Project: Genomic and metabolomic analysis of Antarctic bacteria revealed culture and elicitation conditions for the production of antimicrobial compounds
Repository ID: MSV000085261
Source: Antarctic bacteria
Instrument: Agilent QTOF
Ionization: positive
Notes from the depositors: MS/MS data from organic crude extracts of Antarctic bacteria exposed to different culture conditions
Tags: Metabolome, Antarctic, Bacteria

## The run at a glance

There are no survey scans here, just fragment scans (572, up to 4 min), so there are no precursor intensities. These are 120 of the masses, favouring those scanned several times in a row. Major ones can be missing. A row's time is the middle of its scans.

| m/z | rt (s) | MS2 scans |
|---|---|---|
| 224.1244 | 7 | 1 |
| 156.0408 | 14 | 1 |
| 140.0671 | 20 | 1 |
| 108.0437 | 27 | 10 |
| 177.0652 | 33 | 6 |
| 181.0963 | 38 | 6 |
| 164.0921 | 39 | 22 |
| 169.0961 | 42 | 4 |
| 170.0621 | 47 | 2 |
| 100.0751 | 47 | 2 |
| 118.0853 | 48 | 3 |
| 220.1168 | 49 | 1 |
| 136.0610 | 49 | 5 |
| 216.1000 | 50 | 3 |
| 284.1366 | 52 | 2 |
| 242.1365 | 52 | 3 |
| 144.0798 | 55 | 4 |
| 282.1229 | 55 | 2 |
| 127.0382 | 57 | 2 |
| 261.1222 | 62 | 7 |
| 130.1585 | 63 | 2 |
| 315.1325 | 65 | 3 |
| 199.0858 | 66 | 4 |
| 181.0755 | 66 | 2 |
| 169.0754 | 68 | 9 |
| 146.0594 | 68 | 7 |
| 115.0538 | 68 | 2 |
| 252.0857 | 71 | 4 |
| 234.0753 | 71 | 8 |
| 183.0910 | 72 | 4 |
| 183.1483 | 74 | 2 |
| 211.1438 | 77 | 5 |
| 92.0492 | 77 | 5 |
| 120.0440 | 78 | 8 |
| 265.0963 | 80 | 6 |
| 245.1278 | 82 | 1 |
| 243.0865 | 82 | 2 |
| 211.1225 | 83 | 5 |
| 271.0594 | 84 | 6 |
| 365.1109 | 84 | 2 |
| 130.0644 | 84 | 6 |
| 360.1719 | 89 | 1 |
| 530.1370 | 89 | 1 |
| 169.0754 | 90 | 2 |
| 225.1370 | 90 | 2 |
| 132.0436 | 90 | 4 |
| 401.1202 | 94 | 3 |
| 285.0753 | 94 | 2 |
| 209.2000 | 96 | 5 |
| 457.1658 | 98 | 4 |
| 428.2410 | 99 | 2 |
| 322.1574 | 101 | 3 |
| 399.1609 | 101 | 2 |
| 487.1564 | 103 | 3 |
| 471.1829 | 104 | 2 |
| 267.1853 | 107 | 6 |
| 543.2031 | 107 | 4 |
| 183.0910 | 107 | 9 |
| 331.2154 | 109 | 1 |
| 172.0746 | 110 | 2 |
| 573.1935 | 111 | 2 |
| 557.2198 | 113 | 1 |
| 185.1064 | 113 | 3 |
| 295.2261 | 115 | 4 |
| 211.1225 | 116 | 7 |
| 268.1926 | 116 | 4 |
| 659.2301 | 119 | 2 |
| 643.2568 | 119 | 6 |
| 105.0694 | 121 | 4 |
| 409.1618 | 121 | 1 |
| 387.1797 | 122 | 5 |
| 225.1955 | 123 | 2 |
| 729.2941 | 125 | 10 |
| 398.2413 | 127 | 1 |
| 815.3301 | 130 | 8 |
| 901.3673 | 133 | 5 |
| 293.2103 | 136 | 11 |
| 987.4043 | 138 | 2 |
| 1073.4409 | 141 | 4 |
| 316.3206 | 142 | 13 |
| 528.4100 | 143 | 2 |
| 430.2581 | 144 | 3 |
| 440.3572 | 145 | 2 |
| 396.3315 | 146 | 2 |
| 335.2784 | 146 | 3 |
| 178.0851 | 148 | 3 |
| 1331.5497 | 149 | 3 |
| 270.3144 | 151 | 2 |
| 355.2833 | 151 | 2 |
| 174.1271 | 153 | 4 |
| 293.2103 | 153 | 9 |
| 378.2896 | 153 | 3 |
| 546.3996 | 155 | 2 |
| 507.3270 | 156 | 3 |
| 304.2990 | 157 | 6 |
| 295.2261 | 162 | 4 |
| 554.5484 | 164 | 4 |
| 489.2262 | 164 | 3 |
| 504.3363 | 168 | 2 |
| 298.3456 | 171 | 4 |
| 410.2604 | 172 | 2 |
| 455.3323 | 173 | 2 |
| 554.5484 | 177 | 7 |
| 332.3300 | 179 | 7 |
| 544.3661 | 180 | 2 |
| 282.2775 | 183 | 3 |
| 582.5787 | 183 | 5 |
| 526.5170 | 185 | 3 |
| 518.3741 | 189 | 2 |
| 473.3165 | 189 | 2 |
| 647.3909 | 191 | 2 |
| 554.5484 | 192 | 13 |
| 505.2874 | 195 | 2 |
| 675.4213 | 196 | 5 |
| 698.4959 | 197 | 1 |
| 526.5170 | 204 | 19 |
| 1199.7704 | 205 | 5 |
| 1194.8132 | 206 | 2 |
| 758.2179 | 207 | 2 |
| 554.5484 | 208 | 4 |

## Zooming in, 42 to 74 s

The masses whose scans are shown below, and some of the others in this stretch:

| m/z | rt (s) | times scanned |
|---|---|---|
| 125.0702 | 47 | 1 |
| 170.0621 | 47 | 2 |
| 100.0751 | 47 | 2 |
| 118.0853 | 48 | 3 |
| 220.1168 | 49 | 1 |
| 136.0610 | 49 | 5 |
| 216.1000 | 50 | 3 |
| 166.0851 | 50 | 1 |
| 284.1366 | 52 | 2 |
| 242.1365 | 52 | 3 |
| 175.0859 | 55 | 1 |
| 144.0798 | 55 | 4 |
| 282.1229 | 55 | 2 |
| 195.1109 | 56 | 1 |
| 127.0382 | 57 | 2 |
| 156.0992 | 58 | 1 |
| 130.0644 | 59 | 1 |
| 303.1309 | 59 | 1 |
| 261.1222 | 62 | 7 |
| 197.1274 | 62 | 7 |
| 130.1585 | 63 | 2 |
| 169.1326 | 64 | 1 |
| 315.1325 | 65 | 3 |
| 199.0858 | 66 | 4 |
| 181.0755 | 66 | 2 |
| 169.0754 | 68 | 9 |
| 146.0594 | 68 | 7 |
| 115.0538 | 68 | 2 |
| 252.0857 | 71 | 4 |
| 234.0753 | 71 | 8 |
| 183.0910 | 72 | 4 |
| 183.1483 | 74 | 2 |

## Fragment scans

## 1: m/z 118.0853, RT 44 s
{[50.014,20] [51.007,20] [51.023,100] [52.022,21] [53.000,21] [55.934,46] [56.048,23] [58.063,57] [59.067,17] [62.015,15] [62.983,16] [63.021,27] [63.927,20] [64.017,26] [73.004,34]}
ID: The ion is C5H12NO2+. A better scan would help confirm this. Some main peaks are unassigned, so the spectrum may be mixed.

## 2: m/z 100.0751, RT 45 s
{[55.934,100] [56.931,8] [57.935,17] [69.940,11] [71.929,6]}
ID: Tentative composition C5H10NO+. Some main peaks are unassigned, so the spectrum may be mixed.

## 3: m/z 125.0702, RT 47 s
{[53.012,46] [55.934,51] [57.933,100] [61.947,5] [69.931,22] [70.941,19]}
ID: Tentative composition C6H9N2O+. A better scan would help confirm this. Some main peaks are unassigned, so the spectrum may be mixed.

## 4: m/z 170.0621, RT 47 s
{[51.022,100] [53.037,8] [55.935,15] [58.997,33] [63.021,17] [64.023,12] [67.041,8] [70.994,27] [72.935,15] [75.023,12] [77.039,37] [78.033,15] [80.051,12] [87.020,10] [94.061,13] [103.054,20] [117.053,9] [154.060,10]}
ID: The ion is C8H12NOS+. A better scan would help confirm this.
Peak assignments: 51.022 C4H3+; 53.037 C4H5+; 70.994 C3H3S+ (loss of C5H9NO); 77.039 C6H5+ (loss of C2H7NOS); 78.033 C5H4N+ (loss of C3H8OS); 103.054 C8H7+

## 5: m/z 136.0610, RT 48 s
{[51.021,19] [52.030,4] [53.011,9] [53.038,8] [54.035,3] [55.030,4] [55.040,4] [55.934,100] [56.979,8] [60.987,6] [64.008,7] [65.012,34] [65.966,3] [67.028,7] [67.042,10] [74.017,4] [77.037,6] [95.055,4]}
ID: The ion is C5H6N5+. Some main peaks are unassigned, so the spectrum may be mixed.

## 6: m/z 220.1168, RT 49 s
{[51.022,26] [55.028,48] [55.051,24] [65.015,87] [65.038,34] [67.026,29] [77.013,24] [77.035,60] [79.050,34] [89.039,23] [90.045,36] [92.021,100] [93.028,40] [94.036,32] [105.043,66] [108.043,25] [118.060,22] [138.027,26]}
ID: Tentative composition C9H18NO5+. This spectrum alone may not be enough to confirm it. Some main peaks are unassigned, so the spectrum may be mixed.

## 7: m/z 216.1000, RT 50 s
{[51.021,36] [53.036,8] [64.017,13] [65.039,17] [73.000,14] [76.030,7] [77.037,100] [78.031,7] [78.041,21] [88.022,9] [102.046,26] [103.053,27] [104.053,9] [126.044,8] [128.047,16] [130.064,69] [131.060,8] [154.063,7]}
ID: Tentative composition C13H14NO2+.
Peak assignments: 51.021 C4H3+; 64.017 C4H2N+; 65.039 C5H5+; 77.037 C6H5+; 103.053 C8H7+; 130.064 C9H8N+ (loss of C4H6O2)

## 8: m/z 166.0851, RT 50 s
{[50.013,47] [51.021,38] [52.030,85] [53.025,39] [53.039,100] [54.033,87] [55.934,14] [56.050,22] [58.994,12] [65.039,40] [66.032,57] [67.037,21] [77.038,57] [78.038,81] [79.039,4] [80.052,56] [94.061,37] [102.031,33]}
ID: Ion C9H12NO2+, likely [M+H]+ of C9H11NO2; structure open.
Structure candidates for C9H11NO2 [M+H]+, most likely first: 4-Hydroxy-1-(3-pyridinyl)-1-butanone, O=C(CCCO)c1cccnc1: 38%; 2-ethenyl-5-(hydroxymethyl)-4-methylpyridin-3-ol, C=Cc1ncc(CO)c(C)c1O: 3%; not listed: 59%
Peak assignments: 53.039 C4H5+; 54.033 C3H4N+; 56.050 C3H6N+; 65.039 C5H5+; 66.032 C4H4N+; 77.038 C6H5+ (loss of C3H7NO2)

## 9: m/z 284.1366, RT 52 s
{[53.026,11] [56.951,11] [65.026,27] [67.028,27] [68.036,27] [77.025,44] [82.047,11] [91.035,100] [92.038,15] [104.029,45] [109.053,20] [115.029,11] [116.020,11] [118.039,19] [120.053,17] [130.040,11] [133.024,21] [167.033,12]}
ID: Tentative composition C16H18N3O2+. A better scan would help confirm this. Some main peaks are unassigned, so the spectrum may be mixed.

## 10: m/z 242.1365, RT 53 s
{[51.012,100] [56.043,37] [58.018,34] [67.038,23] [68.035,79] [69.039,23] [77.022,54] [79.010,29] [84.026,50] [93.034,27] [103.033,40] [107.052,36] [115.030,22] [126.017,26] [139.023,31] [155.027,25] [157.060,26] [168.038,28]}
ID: Fragments with one fitting formula: 77.022 C2H5O3+.

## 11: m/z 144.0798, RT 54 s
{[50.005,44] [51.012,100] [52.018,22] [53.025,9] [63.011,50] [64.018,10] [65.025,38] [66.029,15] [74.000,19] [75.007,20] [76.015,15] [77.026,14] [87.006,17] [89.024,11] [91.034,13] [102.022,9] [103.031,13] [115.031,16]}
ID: The ion is C10H10N+. A better scan would help confirm this. Some main peaks are unassigned, so the spectrum may be mixed.

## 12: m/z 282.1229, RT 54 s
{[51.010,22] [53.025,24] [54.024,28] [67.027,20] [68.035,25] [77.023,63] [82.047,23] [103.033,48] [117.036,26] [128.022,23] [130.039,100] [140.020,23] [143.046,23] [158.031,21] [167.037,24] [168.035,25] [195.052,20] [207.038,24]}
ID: The ion is C16H16N3O2+. A better scan would help confirm this. Some main peaks are unassigned, so the spectrum may be mixed.

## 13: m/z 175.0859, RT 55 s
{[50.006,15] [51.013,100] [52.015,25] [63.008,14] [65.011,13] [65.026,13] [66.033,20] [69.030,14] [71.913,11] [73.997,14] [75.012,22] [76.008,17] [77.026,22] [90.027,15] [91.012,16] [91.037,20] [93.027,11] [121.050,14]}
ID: Tentative composition C10H11N2O+. A better scan would help confirm this. Some main peaks are unassigned, so the spectrum may be mixed.

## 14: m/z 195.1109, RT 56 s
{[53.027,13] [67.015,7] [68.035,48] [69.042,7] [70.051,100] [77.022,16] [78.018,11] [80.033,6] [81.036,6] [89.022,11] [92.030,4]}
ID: Tentative composition C10H15N2O2+.

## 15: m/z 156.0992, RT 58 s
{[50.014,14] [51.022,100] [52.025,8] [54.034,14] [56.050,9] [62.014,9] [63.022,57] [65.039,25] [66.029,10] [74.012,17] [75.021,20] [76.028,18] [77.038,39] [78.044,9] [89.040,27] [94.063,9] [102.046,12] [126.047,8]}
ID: Unassigned.

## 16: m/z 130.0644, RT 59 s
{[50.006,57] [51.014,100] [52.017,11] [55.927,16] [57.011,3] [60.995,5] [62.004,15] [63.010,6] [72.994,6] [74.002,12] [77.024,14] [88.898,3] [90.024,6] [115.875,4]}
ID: Tentative composition C9H8N+. Some main peaks are unassigned, so the spectrum may be mixed.

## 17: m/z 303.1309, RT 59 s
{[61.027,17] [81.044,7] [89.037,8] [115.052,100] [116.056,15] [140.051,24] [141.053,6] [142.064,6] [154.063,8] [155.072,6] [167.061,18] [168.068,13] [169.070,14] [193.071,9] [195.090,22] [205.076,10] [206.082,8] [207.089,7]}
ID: Formula candidates: C16H19N2O4+, score 0.13. Fragments with one fitting formula: 61.027 C2H5O2+.

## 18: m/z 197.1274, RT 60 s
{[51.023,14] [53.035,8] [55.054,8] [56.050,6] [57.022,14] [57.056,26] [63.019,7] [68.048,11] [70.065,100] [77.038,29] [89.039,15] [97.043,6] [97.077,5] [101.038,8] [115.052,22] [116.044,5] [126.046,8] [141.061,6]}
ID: Tentative composition C10H17N2O2+.
Peak assignments: 51.023 C4H3+; 55.054 C4H7+; 56.050 C3H6N+; 68.048 C4H6N+; 70.065 C4H8N+; 77.038 C6H5+; 89.039 C7H5+; 97.077 C5H9N2+; 101.038 C8H5+

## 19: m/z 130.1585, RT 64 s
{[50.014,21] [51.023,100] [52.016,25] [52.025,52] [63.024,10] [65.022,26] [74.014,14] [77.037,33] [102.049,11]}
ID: The ion is C8H20N+. A better scan would help confirm this. Some main peaks are unassigned, so the spectrum may be mixed.

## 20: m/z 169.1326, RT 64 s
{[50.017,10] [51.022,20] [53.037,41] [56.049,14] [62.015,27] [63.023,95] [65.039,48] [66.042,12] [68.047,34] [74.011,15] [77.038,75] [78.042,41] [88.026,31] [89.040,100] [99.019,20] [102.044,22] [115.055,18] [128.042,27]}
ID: The ion is C9H17N2O+. Another ion of the same compound would help confirm this.
Peak assignments: 51.022 C4H3+; 53.037 C4H5+; 56.049 C3H6N+; 63.023 C5H3+; 65.039 C5H5+; 77.038 C6H5+; 89.040 C7H5+

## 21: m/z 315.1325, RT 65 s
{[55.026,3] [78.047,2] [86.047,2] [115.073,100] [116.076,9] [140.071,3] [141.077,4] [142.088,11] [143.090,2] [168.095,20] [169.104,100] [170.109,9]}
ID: Tentative composition C17H19N2O4+. A better scan would help confirm this. Some main peaks are unassigned, so the spectrum may be mixed.

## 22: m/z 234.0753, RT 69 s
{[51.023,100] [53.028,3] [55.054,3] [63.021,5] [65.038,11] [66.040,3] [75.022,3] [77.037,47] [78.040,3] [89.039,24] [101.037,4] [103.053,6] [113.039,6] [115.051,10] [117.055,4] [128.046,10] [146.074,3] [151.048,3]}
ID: The ion is C12H12NO4+.
Peak assignments: 51.023 C4H3+; 63.021 C5H3+; 65.038 C5H5+; 77.037 C6H5+; 89.039 C7H5+; 101.037 C8H5+; 103.053 C8H7+; 113.039 C9H5+

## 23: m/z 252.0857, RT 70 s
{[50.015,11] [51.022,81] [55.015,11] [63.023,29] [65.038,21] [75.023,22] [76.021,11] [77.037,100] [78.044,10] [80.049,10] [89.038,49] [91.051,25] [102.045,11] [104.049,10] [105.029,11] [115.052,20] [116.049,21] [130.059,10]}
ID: The ion is C12H14NO5+. Another ion of the same compound would help confirm this.
Peak assignments: 51.022 C4H3+; 63.023 C5H3+; 65.038 C5H5+; 77.037 C6H5+; 80.049 C5H6N+; 89.038 C7H5+; 104.049 C7H6N+; 116.049 C8H6N+

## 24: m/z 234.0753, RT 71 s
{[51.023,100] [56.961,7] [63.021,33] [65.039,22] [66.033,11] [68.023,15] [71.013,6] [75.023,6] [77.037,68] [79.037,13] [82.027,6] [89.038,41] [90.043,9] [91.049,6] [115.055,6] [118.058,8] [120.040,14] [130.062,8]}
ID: Ion C12H12NO4+, likely [M+H]+ of C12H11NO4; structure open.
Peak assignments: 51.023 C4H3+; 63.021 C5H3+; 65.039 C5H5+; 66.033 C4H4N+; 71.013 C3H3O2+; 77.037 C6H5+; 82.027 C4H4NO+; 89.038 C7H5+; 115.055 C9H7+

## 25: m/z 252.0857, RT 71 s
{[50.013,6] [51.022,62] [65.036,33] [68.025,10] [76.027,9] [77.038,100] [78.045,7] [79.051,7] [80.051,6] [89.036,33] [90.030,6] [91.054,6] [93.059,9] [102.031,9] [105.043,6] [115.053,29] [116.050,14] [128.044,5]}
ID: The ion is C12H14NO5+. Another ion of the same compound would help confirm this.
Peak assignments: 51.022 C4H3+; 77.038 C6H5+; 91.054 C7H7+; 115.053 C9H7+; 116.050 C8H6N+

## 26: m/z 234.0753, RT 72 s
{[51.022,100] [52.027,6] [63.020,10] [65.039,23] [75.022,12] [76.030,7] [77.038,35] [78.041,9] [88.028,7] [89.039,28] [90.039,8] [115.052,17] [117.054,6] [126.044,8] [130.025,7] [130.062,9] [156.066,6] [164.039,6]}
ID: The ion is C12H12NO4+.
Peak assignments: 51.022 C4H3+; 65.039 C5H5+; 77.038 C6H5+; 89.039 C7H5+; 115.052 C9H7+

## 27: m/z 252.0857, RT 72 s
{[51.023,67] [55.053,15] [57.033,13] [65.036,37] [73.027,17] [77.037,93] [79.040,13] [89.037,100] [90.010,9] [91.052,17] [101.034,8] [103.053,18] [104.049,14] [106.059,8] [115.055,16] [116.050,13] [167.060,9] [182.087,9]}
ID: The ion is C12H14NO5+. Another ion of the same compound would help confirm this.
Peak assignments: 51.023 C4H3+; 55.053 C4H7+; 57.033 C3H5O+; 73.027 C3H5O2+; 77.037 C6H5+; 89.037 C7H5+; 103.053 C8H7+; 104.049 C7H6N+; 115.055 C9H7+; 116.050 C8H6N+

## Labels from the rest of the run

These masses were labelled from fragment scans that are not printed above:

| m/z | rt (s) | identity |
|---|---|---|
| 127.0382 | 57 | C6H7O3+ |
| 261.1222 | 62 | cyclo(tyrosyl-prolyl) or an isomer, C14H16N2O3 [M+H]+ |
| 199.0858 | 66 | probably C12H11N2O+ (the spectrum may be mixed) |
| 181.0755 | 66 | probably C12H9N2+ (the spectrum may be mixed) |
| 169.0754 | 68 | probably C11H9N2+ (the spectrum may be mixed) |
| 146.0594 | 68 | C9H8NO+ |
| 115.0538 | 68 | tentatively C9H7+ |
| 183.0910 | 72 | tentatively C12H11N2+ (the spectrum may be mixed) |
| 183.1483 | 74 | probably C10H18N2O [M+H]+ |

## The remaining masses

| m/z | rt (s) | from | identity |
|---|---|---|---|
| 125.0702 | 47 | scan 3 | tentatively C6H9N2O+ (the spectrum may be mixed) |
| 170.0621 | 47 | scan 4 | probably C8H12NOS+ |
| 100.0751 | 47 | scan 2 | tentatively C5H10NO+ (the spectrum may be mixed) |
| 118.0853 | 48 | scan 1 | probably C5H12NO2+ (the spectrum may be mixed) |
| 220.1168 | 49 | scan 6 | tentatively C9H18NO5+ (the spectrum may be mixed) |
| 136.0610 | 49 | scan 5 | probably C5H6N5+ (the spectrum may be mixed) |
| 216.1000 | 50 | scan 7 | tentatively C13H14NO2+ |
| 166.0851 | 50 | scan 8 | probably C9H11NO2 [M+H]+ |
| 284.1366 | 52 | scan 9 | tentatively C16H18N3O2+ (the spectrum may be mixed) |
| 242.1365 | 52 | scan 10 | unknown |
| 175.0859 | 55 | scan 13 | tentatively C10H11N2O+ (the spectrum may be mixed) |
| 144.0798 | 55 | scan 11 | probably C10H10N+ (the spectrum may be mixed) |
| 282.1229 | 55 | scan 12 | probably C16H16N3O2+ (the spectrum may be mixed) |
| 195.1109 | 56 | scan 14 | tentatively C10H15N2O2+ |
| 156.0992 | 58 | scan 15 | unknown |
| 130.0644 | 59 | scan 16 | tentatively C9H8N+ (the spectrum may be mixed) |
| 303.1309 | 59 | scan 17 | unknown |
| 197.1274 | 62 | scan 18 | tentatively C10H17N2O2+ |
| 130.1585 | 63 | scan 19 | probably C8H20N+ (the spectrum may be mixed) |
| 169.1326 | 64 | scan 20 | probably C9H17N2O+ |
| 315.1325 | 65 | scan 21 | tentatively C17H19N2O4+ (the spectrum may be mixed) |
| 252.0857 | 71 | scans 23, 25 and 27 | probably C12H14NO5+ |
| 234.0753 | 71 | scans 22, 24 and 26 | probably C12H11NO4 [M+H]+ |